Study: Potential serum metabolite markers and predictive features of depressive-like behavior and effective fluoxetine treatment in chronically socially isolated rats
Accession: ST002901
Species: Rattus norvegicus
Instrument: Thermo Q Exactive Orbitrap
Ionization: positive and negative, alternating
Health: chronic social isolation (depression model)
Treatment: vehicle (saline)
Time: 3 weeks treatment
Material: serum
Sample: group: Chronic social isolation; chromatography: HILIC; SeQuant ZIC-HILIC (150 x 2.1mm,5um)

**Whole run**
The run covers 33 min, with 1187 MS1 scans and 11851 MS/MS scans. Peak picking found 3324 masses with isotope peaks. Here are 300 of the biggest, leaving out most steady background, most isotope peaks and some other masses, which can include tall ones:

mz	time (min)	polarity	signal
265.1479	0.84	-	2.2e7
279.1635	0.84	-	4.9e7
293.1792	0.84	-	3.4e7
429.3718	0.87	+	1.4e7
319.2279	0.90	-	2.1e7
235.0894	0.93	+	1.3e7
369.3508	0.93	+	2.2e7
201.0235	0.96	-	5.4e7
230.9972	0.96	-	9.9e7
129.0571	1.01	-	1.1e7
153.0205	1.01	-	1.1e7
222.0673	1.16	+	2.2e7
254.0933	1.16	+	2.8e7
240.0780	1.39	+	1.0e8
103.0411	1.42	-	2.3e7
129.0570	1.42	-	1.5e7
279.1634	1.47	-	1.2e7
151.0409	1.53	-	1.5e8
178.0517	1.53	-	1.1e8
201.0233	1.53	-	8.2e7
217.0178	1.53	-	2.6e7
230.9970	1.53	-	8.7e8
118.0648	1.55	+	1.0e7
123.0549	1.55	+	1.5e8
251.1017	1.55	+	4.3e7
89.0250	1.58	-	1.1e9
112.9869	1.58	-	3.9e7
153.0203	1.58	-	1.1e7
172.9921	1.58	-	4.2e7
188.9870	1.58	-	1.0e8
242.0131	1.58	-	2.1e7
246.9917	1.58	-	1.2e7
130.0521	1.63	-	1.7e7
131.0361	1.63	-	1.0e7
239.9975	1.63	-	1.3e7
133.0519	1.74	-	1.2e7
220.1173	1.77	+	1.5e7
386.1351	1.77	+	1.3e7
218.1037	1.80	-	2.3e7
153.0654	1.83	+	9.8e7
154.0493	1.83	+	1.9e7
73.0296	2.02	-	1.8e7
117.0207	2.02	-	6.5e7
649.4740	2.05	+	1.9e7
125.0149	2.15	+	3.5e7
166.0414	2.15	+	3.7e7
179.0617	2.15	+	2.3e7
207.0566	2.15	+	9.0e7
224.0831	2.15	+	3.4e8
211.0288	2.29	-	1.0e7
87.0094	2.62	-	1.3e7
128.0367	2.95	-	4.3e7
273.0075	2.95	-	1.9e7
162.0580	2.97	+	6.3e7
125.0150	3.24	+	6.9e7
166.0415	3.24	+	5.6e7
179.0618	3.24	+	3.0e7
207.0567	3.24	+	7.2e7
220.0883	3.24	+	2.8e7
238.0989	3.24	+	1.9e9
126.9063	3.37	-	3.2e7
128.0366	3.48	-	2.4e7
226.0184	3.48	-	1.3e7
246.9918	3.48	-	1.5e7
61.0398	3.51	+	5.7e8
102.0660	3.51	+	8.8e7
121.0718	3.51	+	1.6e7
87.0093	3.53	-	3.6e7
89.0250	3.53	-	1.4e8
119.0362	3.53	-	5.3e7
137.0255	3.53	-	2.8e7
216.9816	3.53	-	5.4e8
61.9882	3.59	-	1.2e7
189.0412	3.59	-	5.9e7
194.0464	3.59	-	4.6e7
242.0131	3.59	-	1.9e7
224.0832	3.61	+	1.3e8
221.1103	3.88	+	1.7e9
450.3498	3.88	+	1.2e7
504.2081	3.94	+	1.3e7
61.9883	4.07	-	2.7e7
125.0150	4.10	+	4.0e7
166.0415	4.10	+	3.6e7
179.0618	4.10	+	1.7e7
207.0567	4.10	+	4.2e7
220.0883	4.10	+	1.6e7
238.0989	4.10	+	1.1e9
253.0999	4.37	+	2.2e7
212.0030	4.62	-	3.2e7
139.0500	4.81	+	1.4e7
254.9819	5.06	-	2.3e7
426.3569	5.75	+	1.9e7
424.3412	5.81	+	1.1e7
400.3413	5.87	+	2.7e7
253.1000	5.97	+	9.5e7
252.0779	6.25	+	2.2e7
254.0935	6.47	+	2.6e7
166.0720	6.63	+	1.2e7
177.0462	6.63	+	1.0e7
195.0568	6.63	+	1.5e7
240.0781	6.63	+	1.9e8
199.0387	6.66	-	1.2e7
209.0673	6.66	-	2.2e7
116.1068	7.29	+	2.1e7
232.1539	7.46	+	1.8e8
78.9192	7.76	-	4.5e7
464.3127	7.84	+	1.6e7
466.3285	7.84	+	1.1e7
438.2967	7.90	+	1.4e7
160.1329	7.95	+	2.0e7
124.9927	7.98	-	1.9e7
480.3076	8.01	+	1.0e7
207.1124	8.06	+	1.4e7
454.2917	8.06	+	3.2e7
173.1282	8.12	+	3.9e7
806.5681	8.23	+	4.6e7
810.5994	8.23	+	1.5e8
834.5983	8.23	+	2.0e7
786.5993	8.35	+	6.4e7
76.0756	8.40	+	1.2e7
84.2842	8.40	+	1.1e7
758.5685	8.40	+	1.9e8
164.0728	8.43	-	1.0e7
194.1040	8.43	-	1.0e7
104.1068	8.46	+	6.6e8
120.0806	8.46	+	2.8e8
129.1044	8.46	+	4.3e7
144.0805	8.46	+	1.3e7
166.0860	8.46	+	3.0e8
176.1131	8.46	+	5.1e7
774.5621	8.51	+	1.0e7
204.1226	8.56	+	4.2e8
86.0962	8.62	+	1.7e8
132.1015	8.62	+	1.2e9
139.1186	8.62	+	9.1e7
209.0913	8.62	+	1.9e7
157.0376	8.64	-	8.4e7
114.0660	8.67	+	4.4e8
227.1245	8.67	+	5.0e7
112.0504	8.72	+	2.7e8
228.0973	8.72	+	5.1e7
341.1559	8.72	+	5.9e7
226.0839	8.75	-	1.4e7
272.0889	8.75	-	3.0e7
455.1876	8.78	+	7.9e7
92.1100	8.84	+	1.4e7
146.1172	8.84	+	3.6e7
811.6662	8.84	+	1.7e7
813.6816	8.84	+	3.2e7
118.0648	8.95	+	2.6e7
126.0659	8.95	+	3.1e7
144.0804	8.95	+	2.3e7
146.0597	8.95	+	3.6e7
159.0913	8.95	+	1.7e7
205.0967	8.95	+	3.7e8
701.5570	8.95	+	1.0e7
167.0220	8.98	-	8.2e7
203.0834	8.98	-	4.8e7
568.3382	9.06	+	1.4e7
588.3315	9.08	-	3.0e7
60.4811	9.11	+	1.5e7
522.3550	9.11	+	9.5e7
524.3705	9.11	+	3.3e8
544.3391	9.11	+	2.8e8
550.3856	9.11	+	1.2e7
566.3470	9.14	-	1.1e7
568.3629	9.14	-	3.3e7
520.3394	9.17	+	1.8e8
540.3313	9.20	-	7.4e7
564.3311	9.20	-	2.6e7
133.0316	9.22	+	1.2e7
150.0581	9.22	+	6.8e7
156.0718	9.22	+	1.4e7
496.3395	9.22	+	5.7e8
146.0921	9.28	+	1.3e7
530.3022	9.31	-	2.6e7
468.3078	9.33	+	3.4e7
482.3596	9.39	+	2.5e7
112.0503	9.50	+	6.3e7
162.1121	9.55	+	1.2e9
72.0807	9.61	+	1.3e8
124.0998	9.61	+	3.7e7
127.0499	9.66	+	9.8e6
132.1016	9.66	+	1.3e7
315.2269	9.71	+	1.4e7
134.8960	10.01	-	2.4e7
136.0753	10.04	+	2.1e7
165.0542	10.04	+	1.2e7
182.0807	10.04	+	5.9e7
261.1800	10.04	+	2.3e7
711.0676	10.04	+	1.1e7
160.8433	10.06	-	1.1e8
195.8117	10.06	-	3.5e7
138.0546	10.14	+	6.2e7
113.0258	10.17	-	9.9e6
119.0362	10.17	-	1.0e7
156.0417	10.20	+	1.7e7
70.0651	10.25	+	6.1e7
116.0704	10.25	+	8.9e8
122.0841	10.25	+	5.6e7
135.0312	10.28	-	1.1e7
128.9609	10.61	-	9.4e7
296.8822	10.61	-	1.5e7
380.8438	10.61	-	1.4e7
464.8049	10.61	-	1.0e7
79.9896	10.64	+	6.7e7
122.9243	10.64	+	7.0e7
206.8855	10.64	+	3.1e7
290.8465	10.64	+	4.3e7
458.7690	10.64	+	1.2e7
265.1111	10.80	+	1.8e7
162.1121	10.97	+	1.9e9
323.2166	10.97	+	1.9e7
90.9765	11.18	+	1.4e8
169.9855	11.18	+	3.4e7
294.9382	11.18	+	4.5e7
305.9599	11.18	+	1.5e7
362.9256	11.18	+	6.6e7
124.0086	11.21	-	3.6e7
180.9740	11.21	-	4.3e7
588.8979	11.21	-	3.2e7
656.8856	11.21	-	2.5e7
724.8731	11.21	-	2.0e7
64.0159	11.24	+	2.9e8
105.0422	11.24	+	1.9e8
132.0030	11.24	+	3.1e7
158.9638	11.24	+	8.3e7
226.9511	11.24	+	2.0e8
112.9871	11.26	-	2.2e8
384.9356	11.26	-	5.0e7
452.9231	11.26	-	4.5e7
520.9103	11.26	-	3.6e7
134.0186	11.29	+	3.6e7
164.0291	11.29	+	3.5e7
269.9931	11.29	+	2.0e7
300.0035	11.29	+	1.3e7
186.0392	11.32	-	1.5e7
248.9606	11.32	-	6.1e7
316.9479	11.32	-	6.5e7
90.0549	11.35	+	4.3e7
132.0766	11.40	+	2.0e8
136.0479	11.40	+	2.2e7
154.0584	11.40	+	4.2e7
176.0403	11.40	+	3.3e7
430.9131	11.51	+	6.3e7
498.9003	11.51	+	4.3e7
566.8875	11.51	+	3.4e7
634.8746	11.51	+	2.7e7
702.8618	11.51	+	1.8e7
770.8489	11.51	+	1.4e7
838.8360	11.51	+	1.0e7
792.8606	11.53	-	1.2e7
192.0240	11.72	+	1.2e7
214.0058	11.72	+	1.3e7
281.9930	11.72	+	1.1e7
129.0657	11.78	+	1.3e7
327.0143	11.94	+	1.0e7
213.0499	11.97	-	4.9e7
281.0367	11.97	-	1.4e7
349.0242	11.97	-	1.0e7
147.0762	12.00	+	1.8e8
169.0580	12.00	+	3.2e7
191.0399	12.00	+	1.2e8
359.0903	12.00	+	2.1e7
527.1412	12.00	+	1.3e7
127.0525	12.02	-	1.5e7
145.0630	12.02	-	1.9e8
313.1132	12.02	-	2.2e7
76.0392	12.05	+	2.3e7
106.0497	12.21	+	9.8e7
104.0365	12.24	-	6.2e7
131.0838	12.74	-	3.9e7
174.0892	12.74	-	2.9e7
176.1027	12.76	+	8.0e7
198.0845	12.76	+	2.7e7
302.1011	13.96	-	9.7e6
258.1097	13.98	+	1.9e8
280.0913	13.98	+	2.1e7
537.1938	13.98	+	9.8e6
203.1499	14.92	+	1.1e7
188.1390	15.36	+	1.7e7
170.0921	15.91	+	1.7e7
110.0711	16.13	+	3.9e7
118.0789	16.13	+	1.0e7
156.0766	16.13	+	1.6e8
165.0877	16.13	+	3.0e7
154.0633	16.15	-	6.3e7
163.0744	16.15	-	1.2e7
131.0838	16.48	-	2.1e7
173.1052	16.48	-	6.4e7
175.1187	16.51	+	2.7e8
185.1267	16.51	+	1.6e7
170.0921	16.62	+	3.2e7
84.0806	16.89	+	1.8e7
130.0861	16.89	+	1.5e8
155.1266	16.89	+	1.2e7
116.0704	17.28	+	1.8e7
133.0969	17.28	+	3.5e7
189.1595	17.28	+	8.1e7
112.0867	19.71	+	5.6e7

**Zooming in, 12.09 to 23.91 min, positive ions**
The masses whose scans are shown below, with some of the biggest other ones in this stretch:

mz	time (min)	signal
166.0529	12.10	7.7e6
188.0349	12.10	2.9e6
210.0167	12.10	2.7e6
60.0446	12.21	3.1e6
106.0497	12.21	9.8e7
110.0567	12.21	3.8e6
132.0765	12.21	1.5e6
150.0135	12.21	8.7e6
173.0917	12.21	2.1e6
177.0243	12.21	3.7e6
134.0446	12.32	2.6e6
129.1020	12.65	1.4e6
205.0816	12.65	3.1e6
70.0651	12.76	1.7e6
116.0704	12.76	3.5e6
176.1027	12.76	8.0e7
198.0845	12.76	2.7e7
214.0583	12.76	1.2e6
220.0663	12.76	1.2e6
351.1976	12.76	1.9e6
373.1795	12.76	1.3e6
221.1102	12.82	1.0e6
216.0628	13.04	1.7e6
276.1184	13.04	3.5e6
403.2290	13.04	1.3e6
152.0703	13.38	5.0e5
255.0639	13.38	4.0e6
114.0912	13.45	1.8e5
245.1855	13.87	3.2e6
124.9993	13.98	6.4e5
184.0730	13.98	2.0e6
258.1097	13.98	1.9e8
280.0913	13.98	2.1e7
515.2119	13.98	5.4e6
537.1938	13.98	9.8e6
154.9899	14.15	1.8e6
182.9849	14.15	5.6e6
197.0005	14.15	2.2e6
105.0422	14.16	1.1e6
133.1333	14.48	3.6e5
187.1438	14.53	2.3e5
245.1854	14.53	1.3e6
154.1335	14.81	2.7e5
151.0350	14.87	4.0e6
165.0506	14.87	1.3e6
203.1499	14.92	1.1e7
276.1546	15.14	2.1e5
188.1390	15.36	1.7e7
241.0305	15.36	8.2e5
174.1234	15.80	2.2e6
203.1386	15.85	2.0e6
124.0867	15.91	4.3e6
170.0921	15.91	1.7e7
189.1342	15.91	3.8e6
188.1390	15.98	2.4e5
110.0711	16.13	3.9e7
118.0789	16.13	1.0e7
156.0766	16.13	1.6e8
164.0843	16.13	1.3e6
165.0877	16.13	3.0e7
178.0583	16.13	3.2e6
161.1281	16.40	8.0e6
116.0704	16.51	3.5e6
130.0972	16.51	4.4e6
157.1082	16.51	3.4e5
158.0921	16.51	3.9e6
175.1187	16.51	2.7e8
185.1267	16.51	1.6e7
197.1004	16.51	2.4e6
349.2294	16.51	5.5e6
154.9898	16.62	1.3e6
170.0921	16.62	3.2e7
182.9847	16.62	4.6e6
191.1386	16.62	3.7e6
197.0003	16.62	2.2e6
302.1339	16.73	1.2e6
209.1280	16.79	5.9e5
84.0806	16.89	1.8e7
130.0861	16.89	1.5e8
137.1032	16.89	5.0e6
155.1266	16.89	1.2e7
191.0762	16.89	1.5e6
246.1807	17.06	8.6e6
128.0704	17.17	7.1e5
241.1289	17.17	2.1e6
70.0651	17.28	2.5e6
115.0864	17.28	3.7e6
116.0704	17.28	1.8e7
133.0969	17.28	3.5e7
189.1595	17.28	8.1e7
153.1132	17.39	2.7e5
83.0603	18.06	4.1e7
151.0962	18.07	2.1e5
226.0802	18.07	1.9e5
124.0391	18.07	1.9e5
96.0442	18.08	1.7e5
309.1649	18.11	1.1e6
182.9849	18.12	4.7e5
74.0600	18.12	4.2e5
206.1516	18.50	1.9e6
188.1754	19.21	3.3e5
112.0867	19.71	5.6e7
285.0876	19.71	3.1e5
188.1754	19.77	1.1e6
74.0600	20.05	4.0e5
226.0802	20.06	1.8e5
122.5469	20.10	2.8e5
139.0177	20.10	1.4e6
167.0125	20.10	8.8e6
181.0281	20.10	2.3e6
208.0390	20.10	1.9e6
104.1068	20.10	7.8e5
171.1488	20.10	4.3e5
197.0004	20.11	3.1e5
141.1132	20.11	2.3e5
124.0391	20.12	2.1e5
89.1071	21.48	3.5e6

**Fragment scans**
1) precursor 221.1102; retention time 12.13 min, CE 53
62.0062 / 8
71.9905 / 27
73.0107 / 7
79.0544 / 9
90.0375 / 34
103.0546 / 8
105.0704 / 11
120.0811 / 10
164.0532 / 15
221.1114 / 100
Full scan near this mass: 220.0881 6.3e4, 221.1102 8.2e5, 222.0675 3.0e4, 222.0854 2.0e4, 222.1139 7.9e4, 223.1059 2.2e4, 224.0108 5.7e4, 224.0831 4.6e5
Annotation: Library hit: Xylazine; C12H16N2S; [M+H]+; Cc1cccc(C)c1NC1=NCCCS1.
Fragment ions: 62.0062 CH4NS+ (C11H13N lost) | 71.9905 C2H2NS+ (C10H15N lost) | 73.0107 C3H5S+ (C9H12N2 lost) | 90.0375 C3H8NS+ (C9H9N lost) | 103.0546 C8H7+ (C4H10N2S lost) | 105.0704 C8H9+ (*c1c(C)cccc1C) | 120.0811 C8H10N+ (*Nc1c(C)cccc1C) | 164.0532 C9H10NS+ (C3H7N lost) | 221.1114 C12H17N2S+ (precursor)

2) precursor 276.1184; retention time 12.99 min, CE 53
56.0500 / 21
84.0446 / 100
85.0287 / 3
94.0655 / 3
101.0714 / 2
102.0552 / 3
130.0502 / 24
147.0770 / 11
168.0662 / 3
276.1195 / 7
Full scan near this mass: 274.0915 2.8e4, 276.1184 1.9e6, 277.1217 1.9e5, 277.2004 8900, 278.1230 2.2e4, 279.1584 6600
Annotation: Tentative: gamma-Glutamylglutamine (C10H17N3O6, [M+H]+), NC(=O)CCC(NC(=O)CCC(N)C(=O)O)C(=O)O, or a close isomer. Class: Organic acids and derivatives > Carboxylic acids and derivatives.
Fragment ions: 84.0446 C4H6NO+ (C6H12N2O5 lost) | 101.0714 C4H9N2O+ (C6H9NO5 lost) | 130.0502 C5H8NO3+ (C5H10N2O3 lost) | 147.0770 C5H11N2O3+ (C5H7NO3 lost) | 168.0662 C8H10NO3+ (C2H8N2O3 lost) | 276.1195 C10H18N3O6+ (precursor)

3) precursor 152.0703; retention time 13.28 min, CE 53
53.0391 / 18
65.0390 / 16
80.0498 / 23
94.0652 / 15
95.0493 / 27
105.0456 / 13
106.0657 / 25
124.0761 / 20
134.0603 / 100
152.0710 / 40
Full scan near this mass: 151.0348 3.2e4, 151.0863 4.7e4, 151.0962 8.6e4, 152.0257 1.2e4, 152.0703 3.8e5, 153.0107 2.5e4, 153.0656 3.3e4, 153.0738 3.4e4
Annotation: Ion formula C8H10NO2+; adduct and structure open. Estimated probability 1.00.
Fragment ions: 53.0391 C4H5+ (C4H5NO2 lost) | 65.0390 C5H5+ (C3H5NO2 lost) | 80.0498 C5H6N+ (C3H4O2 lost) | 94.0652 C6H8N+ (C2H2O2 lost) | 95.0493 C6H7O+ (C2H3NO lost) | 106.0657 C7H8N+ (CH2O2 lost) | 124.0761 C7H10NO+ (CO lost) | 134.0603 C8H8NO+ (H2O lost) | 152.0710 C8H10NO2+ (precursor)

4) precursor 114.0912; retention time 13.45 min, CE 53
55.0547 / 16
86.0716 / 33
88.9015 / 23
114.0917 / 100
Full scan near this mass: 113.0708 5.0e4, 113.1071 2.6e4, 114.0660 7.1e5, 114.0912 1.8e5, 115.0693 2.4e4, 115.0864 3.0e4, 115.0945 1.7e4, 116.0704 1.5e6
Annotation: Ion formula probably C6H12NO+. The spectrum may be mixed.

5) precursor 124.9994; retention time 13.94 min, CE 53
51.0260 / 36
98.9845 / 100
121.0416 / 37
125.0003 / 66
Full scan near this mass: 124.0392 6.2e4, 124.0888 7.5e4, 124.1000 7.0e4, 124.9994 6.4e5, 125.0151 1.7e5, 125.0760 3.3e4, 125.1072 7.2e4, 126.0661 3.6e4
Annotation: Ion formula C2H6O4P+; adduct and structure open. Possibly formed in the source. Estimated probability 0.92.
Fragment ions: 98.9845 H4O4P+ (C2H2 lost) | 125.0003 C2H6O4P+ (precursor)

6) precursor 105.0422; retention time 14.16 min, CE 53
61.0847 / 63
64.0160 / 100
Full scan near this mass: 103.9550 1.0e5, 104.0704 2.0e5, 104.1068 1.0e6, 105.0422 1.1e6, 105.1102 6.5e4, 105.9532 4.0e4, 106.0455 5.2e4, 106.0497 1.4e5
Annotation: Ion formula C4H6N2Na+; adduct and structure open. Another ion of the same compound would help confirm this. Estimated probability 0.96.
Fragment ions: 64.0160 C2H3NNa+ (C2H3N lost)

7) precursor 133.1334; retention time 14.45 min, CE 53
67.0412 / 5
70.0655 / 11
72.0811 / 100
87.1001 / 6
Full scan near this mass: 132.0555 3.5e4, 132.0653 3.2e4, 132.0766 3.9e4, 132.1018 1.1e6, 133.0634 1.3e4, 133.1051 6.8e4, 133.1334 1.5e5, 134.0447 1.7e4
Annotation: Likely formula C6H16N2O ([M+H]+, ion C6H17N2O+). Estimated probability 0.91.
Fragment ions: 70.0655 C4H8N+ | 72.0811 C4H10N+ (C2H7NO lost)

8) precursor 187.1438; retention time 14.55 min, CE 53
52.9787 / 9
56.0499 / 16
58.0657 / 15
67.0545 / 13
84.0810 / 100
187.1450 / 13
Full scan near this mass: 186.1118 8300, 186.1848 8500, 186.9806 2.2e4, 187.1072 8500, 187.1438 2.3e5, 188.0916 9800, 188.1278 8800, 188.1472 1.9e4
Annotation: Ion formula C9H19N2O2+; adduct and structure open. Estimated probability 0.99.
Fragment ions: 56.0499 C3H6N+ (C6H13NO2 lost) | 58.0657 C3H8N+ (C6H11NO2 lost) | 67.0545 C5H7+ (C4H12N2O2 lost) | 84.0810 C5H10N+ (C4H9NO2 lost) | 187.1450 C9H19N2O2+ (precursor)

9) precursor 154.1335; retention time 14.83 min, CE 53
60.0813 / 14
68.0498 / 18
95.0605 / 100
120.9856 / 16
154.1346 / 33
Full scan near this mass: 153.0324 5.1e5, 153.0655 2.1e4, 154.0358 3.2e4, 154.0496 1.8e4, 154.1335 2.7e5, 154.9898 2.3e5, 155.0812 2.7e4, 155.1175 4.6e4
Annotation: [M]+ of C8H16N3; best candidate, uncertain: 2-(1H-imidazol-5-yl)ethyl-trimethylazanium, C[N+](C)(C)CCc1cnc[nH]1. Estimated probability 0.63.
Fragment ions: 60.0813 C3H10N+ (C5H6N2 lost) | 68.0498 C4H6N+ (C4H10N2 lost) | 95.0605 C5H7N2+ (C3H9N lost) | 154.1346 C8H16N3+ (precursor)
Structure candidates for C8H16N3 [M]+, most likely first: 0.63 2-(1H-imidazol-5-yl)ethyl-trimethylazanium, C[N+](C)(C)CCc1cnc[nH]1 | 0.37 not listed

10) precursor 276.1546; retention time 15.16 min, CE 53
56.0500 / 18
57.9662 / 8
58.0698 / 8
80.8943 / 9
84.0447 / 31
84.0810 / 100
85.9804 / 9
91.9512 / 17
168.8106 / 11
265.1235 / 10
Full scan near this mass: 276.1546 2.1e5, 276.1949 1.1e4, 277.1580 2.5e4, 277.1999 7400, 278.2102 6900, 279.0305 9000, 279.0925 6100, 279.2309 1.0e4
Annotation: Ion formula probably C11H22N3O5+. The call may need more than this one scan. Estimated probability 0.77.
Fragment ions: 56.0500 C3H6N+ | 84.0447 C4H6NO+ (C7H16N2O4 lost) | 84.0810 C5H10N+ (C6H12N2O5 lost)
Structure candidates for C11H21N3O5 [M+H]+, most likely first: 0.10 Ser-Gly-Ile, CCC(C)C(NC(=O)CNC(=O)C(N)CO)C(=O)O | 0.09 Ser-Gly-Leu, CC(C)CC(NC(=O)CNC(=O)C(N)CO)C(=O)O | 0.81 not listed

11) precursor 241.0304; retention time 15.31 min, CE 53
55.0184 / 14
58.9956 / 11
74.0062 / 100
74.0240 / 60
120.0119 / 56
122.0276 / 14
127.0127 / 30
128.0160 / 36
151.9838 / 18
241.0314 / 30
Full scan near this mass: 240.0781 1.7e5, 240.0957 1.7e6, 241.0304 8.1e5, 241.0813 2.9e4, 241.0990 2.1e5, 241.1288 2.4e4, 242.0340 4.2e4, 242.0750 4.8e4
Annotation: C6H12N2O4S2, [M+H]+: Cystine or an isomer (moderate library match). NC(CSSCC(N)C(=O)O)C(=O)O.
Fragment ions: 55.0184 C3H3O+ (C3H10N2O3S2 lost) | 58.9956 C2H3S+ (C4H10N2O4S lost) | 74.0062 C2H4NS+ (C4H9NO4S lost) | 74.0240 C2H4NO2+ (C4H9NO2S2 lost) | 120.0119 C3H6NO2S+ (C3H7NO2S lost) | 122.0276 C3H8NO2S+ (C3H5NO2S lost) | 241.0314 C6H13N2O4S2+ (precursor)

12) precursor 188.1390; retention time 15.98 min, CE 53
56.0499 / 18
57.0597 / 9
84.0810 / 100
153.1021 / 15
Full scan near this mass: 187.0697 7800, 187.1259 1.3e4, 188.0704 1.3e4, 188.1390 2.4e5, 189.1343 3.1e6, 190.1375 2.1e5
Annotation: Likely formula C8H17N3O2 ([M+H]+, ion C8H18N3O2+). Estimated probability 0.90. Likely class: Carboxylic acids and derivatives.
Fragment ions: 56.0499 C3H6N+ (C5H12N2O2 lost) | 84.0810 C5H10N+ (C3H8N2O2 lost) | 153.1021 C8H13N2O+ (H2O + NH3 lost)
Structure candidates for C8H17N3O2 [M+H]+, most likely first: 0.48 NIL, CC(=N)NCCCCC(N)C(=O)O | 0.52 not listed

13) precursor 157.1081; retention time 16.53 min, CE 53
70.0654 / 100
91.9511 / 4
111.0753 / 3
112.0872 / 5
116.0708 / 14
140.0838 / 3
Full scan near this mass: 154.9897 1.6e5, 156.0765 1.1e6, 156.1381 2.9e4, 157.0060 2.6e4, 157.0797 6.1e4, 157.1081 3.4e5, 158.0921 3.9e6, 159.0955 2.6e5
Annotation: Ion formula C6H13N4O+; adduct and structure open. Estimated probability 1.00. Likely class: Carboxylic acids and derivatives.
Fragment ions: 70.0654 C4H8N+ (C2H5N3O lost) | 112.0872 C5H10N3+ (CH3NO lost)

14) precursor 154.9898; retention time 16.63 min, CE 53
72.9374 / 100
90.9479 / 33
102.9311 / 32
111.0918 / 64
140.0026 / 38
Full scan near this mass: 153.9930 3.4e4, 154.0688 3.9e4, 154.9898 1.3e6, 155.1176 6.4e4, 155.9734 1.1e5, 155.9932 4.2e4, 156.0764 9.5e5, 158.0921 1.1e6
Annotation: Likely inorganic or metal-containing ion. Estimated probability 0.65.

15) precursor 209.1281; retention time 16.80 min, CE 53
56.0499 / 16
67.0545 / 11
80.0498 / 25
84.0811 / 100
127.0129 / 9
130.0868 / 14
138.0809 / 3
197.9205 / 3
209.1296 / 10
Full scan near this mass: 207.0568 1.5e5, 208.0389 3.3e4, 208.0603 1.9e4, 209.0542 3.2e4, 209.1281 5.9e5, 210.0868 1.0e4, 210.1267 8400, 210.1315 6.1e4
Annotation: Ion formula C11H17N2O2+; adduct and structure open. Estimated probability 1.00. Likely class: Carboxylic acids and derivatives.
Fragment ions: 56.0499 C3H6N+ (C8H11NO2 lost) | 67.0545 C5H7+ (C6H10N2O2 lost) | 80.0498 C5H6N+ (C6H11NO2 lost) | 84.0811 C5H10N+ (C6H7NO2 lost) | 130.0868 C6H12NO2+ (C5H5N lost) | 209.1296 C11H17N2O2+ (precursor)

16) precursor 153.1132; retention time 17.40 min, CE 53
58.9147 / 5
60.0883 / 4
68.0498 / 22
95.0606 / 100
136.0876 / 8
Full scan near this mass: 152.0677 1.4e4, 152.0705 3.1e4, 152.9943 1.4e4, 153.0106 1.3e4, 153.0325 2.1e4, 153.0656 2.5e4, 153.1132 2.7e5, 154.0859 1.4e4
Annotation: Ion formula C7H13N4+; adduct and structure open. Estimated probability 1.00.
Fragment ions: 68.0498 C4H6N+ (C3H7N3 lost) | 95.0606 C5H7N2+ (C2H6N2 lost) | 136.0876 C7H10N3+ (NH3 lost)

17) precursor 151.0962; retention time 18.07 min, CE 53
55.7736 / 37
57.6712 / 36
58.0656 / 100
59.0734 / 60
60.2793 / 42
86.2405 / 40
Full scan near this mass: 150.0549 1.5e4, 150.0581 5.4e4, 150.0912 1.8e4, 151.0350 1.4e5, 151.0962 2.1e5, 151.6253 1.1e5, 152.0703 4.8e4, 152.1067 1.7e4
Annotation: Ion formula probably C6H15O4+. A better scan would help confirm this. Some main peaks are unassigned, so the spectrum may be mixed.

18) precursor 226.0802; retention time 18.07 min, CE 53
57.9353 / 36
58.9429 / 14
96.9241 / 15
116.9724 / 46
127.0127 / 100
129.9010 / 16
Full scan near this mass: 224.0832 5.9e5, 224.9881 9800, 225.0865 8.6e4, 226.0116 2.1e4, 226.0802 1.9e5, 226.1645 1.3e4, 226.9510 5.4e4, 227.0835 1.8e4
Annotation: Ion formula probably C12H15ClNO+. What was isolated is the M+2 isotope of that ion.

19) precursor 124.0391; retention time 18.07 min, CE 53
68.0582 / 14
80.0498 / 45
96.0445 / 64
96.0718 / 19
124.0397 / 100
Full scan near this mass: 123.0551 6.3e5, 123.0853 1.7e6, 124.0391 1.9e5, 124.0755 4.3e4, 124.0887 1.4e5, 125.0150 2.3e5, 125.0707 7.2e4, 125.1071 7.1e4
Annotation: Likely formula C6H5NO2 ([M+H]+, ion C6H6NO2+). Estimated probability 0.89. The spectrum may be mixed.
Fragment ions: 80.0498 C5H6N+ (CO2 lost) | 96.0445 C5H6NO+ (CO lost) | 124.0397 C6H6NO2+ (precursor)
Structure candidates for C6H5NO2 [M+H]+, most likely first: 0.48 nicotinic acid, O=C(O)c1cccnc1 | 0.19 Isonicotinic acid, O=C(O)c1ccncc1 | 0.33 not listed

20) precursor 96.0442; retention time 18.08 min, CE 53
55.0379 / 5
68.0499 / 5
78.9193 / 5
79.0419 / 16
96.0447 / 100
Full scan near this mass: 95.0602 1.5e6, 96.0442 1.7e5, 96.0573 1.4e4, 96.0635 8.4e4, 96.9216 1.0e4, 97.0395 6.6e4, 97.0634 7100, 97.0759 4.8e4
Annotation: Likely formula C5H5NO ([M+H]+, ion C5H6NO+). Estimated probability 0.87.
Fragment ions: 68.0499 C4H6N+ (CO lost) | 79.0419 C5H5N+• | 96.0447 C5H6NO+ (precursor)
Structure candidates for C5H5NO [M+H]+, most likely first: 0.33 Pyridine-N-oxide, [O-][n+]1ccccc1 | 0.10 N-cyclopenta-2,4-dien-1-ylidenehydroxylamine, ON=C1C=CC=C1 | 0.57 not listed

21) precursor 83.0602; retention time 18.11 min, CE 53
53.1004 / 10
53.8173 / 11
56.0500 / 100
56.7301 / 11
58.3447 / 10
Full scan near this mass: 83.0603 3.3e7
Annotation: Likely formula C4H6N2 ([M+H]+, ion C4H7N2+). A better scan would help confirm this. Estimated probability 0.71.
Fragment ions: 56.0500 C3H6N+ (HCN lost)
Structure candidates for C4H6N2 [M+H]+, most likely first: 0.37 Fomepizole, Cc1cn[nH]c1 | 0.11 1-Methylimidazole, Cn1ccnc1 | 0.04 4-methylimidazole, Cc1cnc[nH]1 | 0.48 not listed

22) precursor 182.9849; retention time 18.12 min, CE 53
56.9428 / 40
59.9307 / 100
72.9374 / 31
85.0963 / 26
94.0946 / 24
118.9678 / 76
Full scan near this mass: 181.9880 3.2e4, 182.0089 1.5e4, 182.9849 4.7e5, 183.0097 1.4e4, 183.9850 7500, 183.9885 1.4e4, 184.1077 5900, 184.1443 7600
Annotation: Likely inorganic or metal-containing ion. Estimated probability 0.80.

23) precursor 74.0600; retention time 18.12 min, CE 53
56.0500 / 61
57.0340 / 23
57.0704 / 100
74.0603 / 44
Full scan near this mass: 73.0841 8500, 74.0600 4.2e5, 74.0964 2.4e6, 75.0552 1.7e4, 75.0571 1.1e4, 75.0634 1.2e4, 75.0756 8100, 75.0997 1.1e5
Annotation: Likely formula C3H7NO ([M+H]+, ion C3H8NO+). The spectrum may be mixed.

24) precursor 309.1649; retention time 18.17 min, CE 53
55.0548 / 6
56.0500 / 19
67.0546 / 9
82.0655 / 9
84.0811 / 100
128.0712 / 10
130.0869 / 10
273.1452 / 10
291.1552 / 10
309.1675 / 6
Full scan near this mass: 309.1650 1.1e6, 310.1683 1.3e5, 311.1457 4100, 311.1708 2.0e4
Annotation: [M+H]+ of C12H24N2O7; best candidate, uncertain: fructosyl-lysine, NC(CCCCNCC(=O)C(O)C(O)C(O)CO)C(=O)O. Estimated probability 0.68. Likely class: Carboxylic acids and derivatives.
Fragment ions: 55.0548 C4H7+ | 56.0500 C3H6N+ | 67.0546 C5H7+ | 82.0655 C5H8N+ | 84.0811 C5H10N+ | 128.0712 C6H10NO2+ (C6H15NO5 lost) | 130.0869 C6H12NO2+ (C6H13NO5 lost) | 273.1452 C12H21N2O5+ (2 H2O lost) | 291.1552 C12H23N2O6+ (H2O lost) | 309.1675 C12H25N2O7+ (precursor)
Structure candidates for C12H24N2O7 [M+H]+, most likely first: 0.68 fructosyl-lysine, NC(CCCCNCC(=O)C(O)C(O)C(O)CO)C(=O)O | 0.32 not listed

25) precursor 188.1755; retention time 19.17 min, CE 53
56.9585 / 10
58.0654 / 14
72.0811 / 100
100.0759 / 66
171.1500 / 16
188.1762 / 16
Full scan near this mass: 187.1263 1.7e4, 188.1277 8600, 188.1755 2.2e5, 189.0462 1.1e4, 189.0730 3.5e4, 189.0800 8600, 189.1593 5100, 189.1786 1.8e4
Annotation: Likely formula C9H21N3O ([M+H]+, ion C9H22N3O+). Estimated probability 0.99.
Fragment ions: 58.0654 C3H8N+ (C6H14N2O lost) | 72.0811 C4H10N+ (C5H12N2O lost) | 100.0759 C5H10NO+ (C4H12N2 lost) | 171.1500 C9H19N2O+ (NH3 lost) | 188.1762 C9H22N3O+ (precursor)

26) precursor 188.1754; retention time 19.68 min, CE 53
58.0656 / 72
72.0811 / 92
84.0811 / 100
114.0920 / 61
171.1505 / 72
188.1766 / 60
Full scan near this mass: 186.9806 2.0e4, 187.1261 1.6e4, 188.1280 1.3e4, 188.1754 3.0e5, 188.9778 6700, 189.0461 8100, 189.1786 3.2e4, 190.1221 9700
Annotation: Likely formula C9H21N3O ([M+H]+, ion C9H22N3O+). Estimated probability 1.00. Likely class: Carboximidic acids and derivatives.
Fragment ions: 58.0656 C3H8N+ (C6H14N2O lost) | 72.0811 C4H10N+ (C5H12N2O lost) | 84.0811 C5H10N+ (C4H12N2O lost) | 114.0920 C6H12NO+ (C3H10N2 lost) | 171.1505 C9H19N2O+ (NH3 lost) | 188.1766 C9H22N3O+ (precursor)

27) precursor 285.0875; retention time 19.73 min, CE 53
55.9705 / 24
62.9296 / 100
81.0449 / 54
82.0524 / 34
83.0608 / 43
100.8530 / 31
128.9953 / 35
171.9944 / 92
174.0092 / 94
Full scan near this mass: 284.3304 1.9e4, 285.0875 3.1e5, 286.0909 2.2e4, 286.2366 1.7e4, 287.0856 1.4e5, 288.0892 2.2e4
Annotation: No annotation.

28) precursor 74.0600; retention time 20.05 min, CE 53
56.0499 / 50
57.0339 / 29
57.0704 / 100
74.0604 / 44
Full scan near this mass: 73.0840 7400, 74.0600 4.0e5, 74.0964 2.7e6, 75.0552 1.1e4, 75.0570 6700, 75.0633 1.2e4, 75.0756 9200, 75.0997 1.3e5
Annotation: Likely formula C3H7NO ([M+H]+, ion C3H8NO+). The spectrum may be mixed.

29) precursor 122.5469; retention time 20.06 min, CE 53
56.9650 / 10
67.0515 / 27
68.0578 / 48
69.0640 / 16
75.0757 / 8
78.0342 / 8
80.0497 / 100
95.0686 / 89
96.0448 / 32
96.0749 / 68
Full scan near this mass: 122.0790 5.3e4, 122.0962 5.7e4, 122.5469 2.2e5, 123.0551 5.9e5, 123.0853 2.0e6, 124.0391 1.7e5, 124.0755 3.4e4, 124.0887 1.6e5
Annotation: No confident match or formula.

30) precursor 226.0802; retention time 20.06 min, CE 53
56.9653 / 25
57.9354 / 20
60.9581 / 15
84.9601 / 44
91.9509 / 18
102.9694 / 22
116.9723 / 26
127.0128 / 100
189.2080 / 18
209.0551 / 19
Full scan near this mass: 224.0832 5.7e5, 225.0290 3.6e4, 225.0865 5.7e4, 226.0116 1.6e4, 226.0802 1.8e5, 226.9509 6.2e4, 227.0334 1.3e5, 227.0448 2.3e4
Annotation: Ion formula C12H15ClNO+; adduct and structure open. What was isolated is the M+2 isotope of that ion.

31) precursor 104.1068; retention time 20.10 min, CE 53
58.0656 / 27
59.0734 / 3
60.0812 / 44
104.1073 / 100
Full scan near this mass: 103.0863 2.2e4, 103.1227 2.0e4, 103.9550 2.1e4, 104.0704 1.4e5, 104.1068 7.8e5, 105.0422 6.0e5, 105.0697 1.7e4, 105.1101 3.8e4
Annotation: [M]+ of C5H14NO; best candidate, uncertain: Choline, C[N+](C)(C)CCO. Estimated probability 0.67.
Fragment ions: 58.0656 C3H8N+ (C2H6O lost) | 60.0812 C3H10N+ (C2H4O lost) | 104.1073 C5H14NO+ (precursor)
Structure candidates for C5H14NO [M]+, most likely first: 0.67 Choline, C[N+](C)(C)CCO | 0.33 not listed

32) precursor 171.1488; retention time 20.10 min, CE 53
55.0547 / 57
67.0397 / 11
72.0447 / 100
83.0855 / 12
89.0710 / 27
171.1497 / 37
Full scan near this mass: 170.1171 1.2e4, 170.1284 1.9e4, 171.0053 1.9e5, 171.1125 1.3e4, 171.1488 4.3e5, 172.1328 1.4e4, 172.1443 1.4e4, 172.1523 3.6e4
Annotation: [M+H]+ of C9H18N2O; best candidate, uncertain: 3-Cyclohexyl-1,1-dimethylurea, CN(C)C(=O)NC1CCCCC1. Estimated probability 0.52.
Fragment ions: 55.0547 C4H7+ (C5H12N2O lost) | 72.0447 C3H6NO+ (C6H13N lost) | 83.0855 C6H11+ (C3H8N2O lost) | 89.0710 C3H9N2O+ (C6H10 lost) | 171.1497 C9H19N2O+ (precursor)
Structure candidates for C9H18N2O [M+H]+, most likely first: 0.52 3-Cyclohexyl-1,1-dimethylurea, CN(C)C(=O)NC1CCCCC1 | 0.48 not listed

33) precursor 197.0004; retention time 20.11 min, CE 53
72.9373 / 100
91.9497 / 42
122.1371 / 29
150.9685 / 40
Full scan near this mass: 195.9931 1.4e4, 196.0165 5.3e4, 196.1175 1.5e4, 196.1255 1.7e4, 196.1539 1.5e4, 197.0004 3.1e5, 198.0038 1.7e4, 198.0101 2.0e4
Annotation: Likely inorganic or metal-containing ion. Estimated probability 0.65.

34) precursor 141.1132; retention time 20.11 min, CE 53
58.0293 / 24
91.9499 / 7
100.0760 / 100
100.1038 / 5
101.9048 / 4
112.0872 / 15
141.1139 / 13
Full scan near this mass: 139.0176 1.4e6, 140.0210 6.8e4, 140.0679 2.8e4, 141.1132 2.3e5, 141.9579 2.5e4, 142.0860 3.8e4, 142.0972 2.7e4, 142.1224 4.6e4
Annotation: Ion formula probably C6H13N4+. A better scan would help confirm this. Some main peaks are unassigned, so the spectrum may be mixed.

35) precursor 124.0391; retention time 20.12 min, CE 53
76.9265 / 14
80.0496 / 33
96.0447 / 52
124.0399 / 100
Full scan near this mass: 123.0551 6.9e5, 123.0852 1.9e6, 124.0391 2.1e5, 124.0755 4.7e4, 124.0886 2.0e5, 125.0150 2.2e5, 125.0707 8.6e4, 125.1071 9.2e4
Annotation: Likely formula C6H5NO2 ([M+H]+, ion C6H6NO2+). Estimated probability 0.77. The spectrum may be mixed.
Fragment ions: 80.0496 C5H6N+ (CO2 lost) | 96.0447 C5H6NO+ (CO lost) | 124.0399 C6H6NO2+ (precursor)
Structure candidates for C6H5NO2 [M+H]+, most likely first: 0.48 nicotinic acid, O=C(O)c1cccnc1 | 0.19 Isonicotinic acid, O=C(O)c1ccncc1 | 0.05 Picolinic acid, O=C(O)c1ccccn1 | 0.28 not listed

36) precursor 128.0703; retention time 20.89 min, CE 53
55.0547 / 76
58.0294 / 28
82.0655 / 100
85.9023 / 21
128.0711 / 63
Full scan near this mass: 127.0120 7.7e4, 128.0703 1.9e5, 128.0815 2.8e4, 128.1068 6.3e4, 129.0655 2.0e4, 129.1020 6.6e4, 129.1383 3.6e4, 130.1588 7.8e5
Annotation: Ion formula C6H10NO2+; adduct and structure open. Estimated probability 0.98.
Fragment ions: 55.0547 C4H7+ (C2H3NO2 lost) | 58.0294 C2H4NO+ (C4H6O lost) | 82.0655 C5H8N+ (CH2O2 lost) | 128.0711 C6H10NO2+ (precursor)
Structure candidates for C6H9NO2 [M+H]+, most likely first: 0.20 2,3,4,5-tetrahydropyridine-2-carboxylic acid, O=C(O)C1CCCC=N1 | 0.10 4-Methylene-proline, C=C1CNC(C(=O)O)C1 | 0.04 Baikiain, O=C(O)C1CC=CCN1 | 0.66 not listed

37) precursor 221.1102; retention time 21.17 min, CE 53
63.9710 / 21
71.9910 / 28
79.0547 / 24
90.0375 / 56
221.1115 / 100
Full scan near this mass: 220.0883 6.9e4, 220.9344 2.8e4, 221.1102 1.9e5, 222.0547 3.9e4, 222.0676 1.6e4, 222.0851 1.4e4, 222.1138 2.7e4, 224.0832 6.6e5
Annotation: [M+H]+ of C12H16N2S: Xylazine, Cc1cccc(C)c1NC1=NCCCS1. Estimated probability 0.96. Likely class: Benzene and substituted derivatives.
Fragment ions: 71.9910 C2H2NS+ (C10H15N lost) | 79.0547 C6H7+ (C6H10N2S lost) | 90.0375 C3H8NS+ (C9H9N lost) | 221.1115 C12H17N2S+ (precursor)
Structure candidates for C12H16N2S [M+H]+, most likely first: 0.96 Xylazine, Cc1cccc(C)c1NC1=NCCCS1 | 0.04 not listed

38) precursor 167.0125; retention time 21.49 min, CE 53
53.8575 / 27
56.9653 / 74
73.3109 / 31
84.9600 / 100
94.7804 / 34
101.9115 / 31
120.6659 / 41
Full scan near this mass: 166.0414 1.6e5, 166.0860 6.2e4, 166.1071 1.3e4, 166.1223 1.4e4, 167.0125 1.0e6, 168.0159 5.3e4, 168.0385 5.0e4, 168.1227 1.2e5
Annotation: Likely inorganic or metal-containing ion. A better scan would help confirm this. Estimated probability 0.78.

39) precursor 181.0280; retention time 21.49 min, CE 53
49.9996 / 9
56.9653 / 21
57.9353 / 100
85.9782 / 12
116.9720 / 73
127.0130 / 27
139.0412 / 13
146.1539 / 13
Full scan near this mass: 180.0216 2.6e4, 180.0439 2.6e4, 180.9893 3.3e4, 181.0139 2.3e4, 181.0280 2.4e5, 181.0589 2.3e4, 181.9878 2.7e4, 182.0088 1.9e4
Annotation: Likely inorganic or metal-containing ion. Estimated probability 0.80.

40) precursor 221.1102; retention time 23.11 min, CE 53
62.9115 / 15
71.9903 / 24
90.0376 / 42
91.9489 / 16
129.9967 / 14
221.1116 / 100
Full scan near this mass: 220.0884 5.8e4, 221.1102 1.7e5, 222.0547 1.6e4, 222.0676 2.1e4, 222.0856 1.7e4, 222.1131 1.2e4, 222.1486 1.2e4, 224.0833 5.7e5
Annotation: [M+H]+ of C12H16N2S: Xylazine, Cc1cccc(C)c1NC1=NCCCS1. Estimated probability 0.96. Likely class: Benzene and substituted derivatives.
Fragment ions: 71.9903 C2H2NS+ (C10H15N lost) | 90.0376 C3H8NS+ (C9H9N lost) | 221.1116 C12H17N2S+ (precursor)
Structure candidates for C12H16N2S [M+H]+, most likely first: 0.96 Xylazine, Cc1cccc(C)c1NC1=NCCCS1 | 0.04 not listed

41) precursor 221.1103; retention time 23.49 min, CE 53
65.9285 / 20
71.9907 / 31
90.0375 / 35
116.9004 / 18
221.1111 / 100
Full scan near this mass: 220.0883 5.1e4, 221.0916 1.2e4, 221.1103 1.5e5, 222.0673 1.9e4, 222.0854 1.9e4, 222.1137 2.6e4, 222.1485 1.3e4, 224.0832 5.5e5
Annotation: [M+H]+ of C12H16N2S: Xylazine, Cc1cccc(C)c1NC1=NCCCS1. Estimated probability 0.93. Likely class: Benzene and substituted derivatives.
Fragment ions: 71.9907 C2H2NS+ (C10H15N lost) | 90.0375 C3H8NS+ (C9H9N lost) | 221.1111 C12H17N2S+ (precursor)
Structure candidates for C12H16N2S [M+H]+, most likely first: 0.93 Xylazine, Cc1cccc(C)c1NC1=NCCCS1 | 0.07 not listed

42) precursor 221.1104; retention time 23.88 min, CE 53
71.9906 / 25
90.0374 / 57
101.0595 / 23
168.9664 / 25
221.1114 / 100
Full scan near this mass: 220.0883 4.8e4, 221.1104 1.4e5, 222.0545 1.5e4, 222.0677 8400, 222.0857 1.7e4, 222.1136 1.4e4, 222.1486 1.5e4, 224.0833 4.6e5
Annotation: [M+H]+ of C12H16N2S: Xylazine, Cc1cccc(C)c1NC1=NCCCS1. Estimated probability 0.96.
Fragment ions: 71.9906 C2H2NS+ (C10H15N lost) | 90.0374 C3H8NS+ (C9H9N lost) | 221.1114 C12H17N2S+ (precursor)
Structure candidates for C12H16N2S [M+H]+, most likely first: 0.96 Xylazine, Cc1cccc(C)c1NC1=NCCCS1 | 0.04 not listed

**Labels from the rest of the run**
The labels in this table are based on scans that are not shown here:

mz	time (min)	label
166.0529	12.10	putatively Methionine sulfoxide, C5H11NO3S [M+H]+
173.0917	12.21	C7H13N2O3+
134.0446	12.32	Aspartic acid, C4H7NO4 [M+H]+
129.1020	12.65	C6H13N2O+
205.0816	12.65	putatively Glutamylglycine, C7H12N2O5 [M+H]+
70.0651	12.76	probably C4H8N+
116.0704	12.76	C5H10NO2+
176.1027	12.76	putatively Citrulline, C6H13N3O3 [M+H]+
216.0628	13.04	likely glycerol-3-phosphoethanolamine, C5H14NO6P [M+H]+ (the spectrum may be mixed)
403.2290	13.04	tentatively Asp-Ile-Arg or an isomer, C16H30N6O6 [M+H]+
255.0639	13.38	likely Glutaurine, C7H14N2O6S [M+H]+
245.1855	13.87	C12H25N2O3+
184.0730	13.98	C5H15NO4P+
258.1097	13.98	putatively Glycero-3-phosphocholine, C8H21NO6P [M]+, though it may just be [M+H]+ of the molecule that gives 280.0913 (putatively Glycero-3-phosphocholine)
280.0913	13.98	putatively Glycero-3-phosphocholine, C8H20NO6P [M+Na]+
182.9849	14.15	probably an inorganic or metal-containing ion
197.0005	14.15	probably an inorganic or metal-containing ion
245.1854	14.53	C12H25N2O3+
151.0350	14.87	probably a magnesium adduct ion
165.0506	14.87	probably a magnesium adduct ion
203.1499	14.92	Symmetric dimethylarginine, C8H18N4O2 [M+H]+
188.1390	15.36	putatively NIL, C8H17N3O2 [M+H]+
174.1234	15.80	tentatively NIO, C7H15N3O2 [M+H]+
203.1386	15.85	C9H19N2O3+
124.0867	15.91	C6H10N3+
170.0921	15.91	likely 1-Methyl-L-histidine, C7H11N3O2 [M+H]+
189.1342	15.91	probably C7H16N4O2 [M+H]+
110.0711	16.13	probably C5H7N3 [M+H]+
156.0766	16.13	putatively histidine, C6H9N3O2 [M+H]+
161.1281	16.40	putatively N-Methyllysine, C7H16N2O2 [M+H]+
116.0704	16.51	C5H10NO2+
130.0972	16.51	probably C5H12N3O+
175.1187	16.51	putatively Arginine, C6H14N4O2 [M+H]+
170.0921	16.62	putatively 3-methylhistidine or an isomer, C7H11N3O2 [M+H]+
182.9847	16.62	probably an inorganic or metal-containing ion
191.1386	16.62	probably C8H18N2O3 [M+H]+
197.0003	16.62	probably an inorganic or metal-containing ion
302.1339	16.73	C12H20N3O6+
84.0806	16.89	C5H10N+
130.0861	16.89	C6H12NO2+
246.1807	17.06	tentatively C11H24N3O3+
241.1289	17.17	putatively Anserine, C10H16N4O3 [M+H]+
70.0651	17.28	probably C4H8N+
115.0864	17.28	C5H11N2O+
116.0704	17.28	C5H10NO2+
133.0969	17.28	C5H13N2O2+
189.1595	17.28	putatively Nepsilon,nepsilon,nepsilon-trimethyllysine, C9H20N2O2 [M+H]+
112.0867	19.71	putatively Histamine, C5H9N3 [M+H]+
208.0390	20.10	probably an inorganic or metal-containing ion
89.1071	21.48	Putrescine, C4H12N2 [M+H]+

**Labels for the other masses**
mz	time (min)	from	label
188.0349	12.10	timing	probably [M+Na]+ of the molecule that gives 166.0529 (putatively Methionine sulfoxide)
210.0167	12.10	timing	probably [M+2Na-H]+ of the molecule that gives 166.0529 (putatively Methionine sulfoxide)
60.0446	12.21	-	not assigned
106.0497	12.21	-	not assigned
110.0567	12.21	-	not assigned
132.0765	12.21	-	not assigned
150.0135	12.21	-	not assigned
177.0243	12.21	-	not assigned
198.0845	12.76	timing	probably [M+Na]+ of the molecule that gives 176.1027 (putatively Citrulline)
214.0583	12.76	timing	probably [M+K]+ of the molecule that gives 176.1027 (putatively Citrulline)
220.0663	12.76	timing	probably [M+2Na-H]+ of the molecule that gives 176.1027 (putatively Citrulline)
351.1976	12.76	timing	probably [2M+H]+ of the molecule that gives 176.1027 (putatively Citrulline)
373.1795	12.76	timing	probably [2M+Na]+ of the molecule that gives 176.1027 (putatively Citrulline)
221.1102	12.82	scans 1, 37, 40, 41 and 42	putatively Xylazine, C12H16N2S [M+H]+
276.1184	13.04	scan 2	tentatively gamma-Glutamylglutamine or an isomer, C10H17N3O6 [M+H]+
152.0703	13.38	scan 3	C8H10NO2+
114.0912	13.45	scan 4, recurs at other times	tentatively C6H12NO+ (the spectrum may be mixed) (perhaps background, or a peak's tail)
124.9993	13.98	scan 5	C2H6O4P+
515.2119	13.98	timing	probably [2M+H]+ of the molecule that gives 280.0913 (putatively Glycero-3-phosphocholine)
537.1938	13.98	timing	probably [2M+Na]+ of the molecule that gives 280.0913 (putatively Glycero-3-phosphocholine)
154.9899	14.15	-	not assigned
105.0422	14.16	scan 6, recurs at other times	probably C4H6N2Na+ (perhaps background, or a peak's tail)
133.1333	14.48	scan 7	probably C6H16N2O [M+H]+
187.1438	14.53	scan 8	C9H19N2O2+
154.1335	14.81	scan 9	tentatively 2-(1H-imidazol-5-yl)ethyl-trimethylazanium, C8H16N3 [M]+
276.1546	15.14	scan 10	tentatively C11H22N3O5+
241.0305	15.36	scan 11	tentatively Cystine or an isomer, C6H12N2O4S2 [M+H]+
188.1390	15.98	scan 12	probably C8H17N3O2 [M+H]+
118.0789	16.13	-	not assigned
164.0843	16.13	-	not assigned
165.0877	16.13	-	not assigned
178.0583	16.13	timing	probably [M+Na]+ of the molecule that gives 156.0766 (putatively histidine)
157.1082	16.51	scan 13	C6H13N4O+
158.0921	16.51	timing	probably [M+H-NH3]+ of the molecule that gives 175.1187 (putatively Arginine)
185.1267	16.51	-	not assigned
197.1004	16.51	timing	probably [M+Na]+ of the molecule that gives 175.1187 (putatively Arginine)
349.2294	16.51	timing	probably [2M+H]+ of the molecule that gives 175.1187 (putatively Arginine)
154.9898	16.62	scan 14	probably an inorganic or metal-containing ion
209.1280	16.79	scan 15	C11H17N2O2+
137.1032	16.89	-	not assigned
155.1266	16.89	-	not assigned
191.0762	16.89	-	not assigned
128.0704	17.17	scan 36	C6H10NO2+
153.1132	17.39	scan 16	C7H13N4+
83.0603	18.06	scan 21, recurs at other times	probably C4H6N2 [M+H]+ (perhaps background, or a peak's tail)
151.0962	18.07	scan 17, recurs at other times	tentatively C6H15O4+ (the spectrum may be mixed) (perhaps background, or a peak's tail)
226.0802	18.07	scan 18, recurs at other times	perhaps an isotope peak of C12H15ClNO+ (perhaps background, or a peak's tail)
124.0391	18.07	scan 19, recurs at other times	probably C6H5NO2 [M+H]+ (the spectrum may be mixed) (perhaps background, or a peak's tail)
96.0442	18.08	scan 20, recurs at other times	probably C5H5NO [M+H]+ (perhaps background, or a peak's tail)
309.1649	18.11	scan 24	tentatively fructosyl-lysine, C12H24N2O7 [M+H]+
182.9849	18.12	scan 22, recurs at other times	probably an inorganic or metal-containing ion (perhaps background, or a peak's tail)
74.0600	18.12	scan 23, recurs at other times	probably C3H7NO [M+H]+ (the spectrum may be mixed) (perhaps background, or a peak's tail)
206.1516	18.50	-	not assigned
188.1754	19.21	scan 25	probably C9H21N3O [M+H]+
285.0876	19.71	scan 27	not assigned
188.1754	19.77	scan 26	probably C9H21N3O [M+H]+
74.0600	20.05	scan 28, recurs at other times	probably C3H7NO [M+H]+ (the spectrum may be mixed) (perhaps background, or a peak's tail)
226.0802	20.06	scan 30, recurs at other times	perhaps an isotope peak of C12H15ClNO+ (perhaps background, or a peak's tail)
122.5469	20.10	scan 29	not assigned
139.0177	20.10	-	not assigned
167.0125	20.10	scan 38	probably an inorganic or metal-containing ion
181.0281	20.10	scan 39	probably an inorganic or metal-containing ion
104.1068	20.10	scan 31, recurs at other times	tentatively Choline, C5H14NO [M]+ (perhaps background, or a peak's tail)
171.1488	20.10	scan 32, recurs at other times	tentatively 3-Cyclohexyl-1,1-dimethylurea, C9H18N2O [M+H]+ (perhaps background, or a peak's tail)
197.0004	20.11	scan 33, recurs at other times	probably an inorganic or metal-containing ion (perhaps background, or a peak's tail)
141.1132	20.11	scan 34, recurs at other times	tentatively C6H13N4+ (the spectrum may be mixed) (perhaps background, or a peak's tail)
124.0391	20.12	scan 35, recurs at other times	probably C6H5NO2 [M+H]+ (the spectrum may be mixed) (perhaps background, or a peak's tail)

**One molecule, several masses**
- At 12.10 min, 3 masses probably come from one molecule, putatively Methionine sulfoxide (C5H11NO3S): 166.0529 [M+H]+, 188.0349 [M+Na]+ and 210.0167 [M+2Na-H]+.
- At 12.76 min, 6 masses probably come from one molecule, putatively Citrulline (C6H13N3O3): 176.1027 [M+H]+, 198.0845 [M+Na]+, 214.0583 [M+K]+, 220.0663 [M+2Na-H]+, 351.1976 [2M+H]+ and 373.1795 [2M+Na]+.
- At 13.98 min, 3 masses probably come from one molecule, putatively Glycero-3-phosphocholine (C8H20NO6P): 280.0913 [M+Na]+, 515.2119 [2M+H]+ and 537.1938 [2M+Na]+.
- At 16.13 min, 2 masses probably come from one molecule, putatively histidine (C6H9N3O2): 156.0766 [M+H]+ and 178.0583 [M+Na]+.
- At 16.51 min, 4 masses probably come from one molecule, putatively Arginine (C6H14N4O2): 175.1187 [M+H]+, 197.1004 [M+Na]+, 349.2294 [2M+H]+ and 158.0921 [M+H-NH3]+.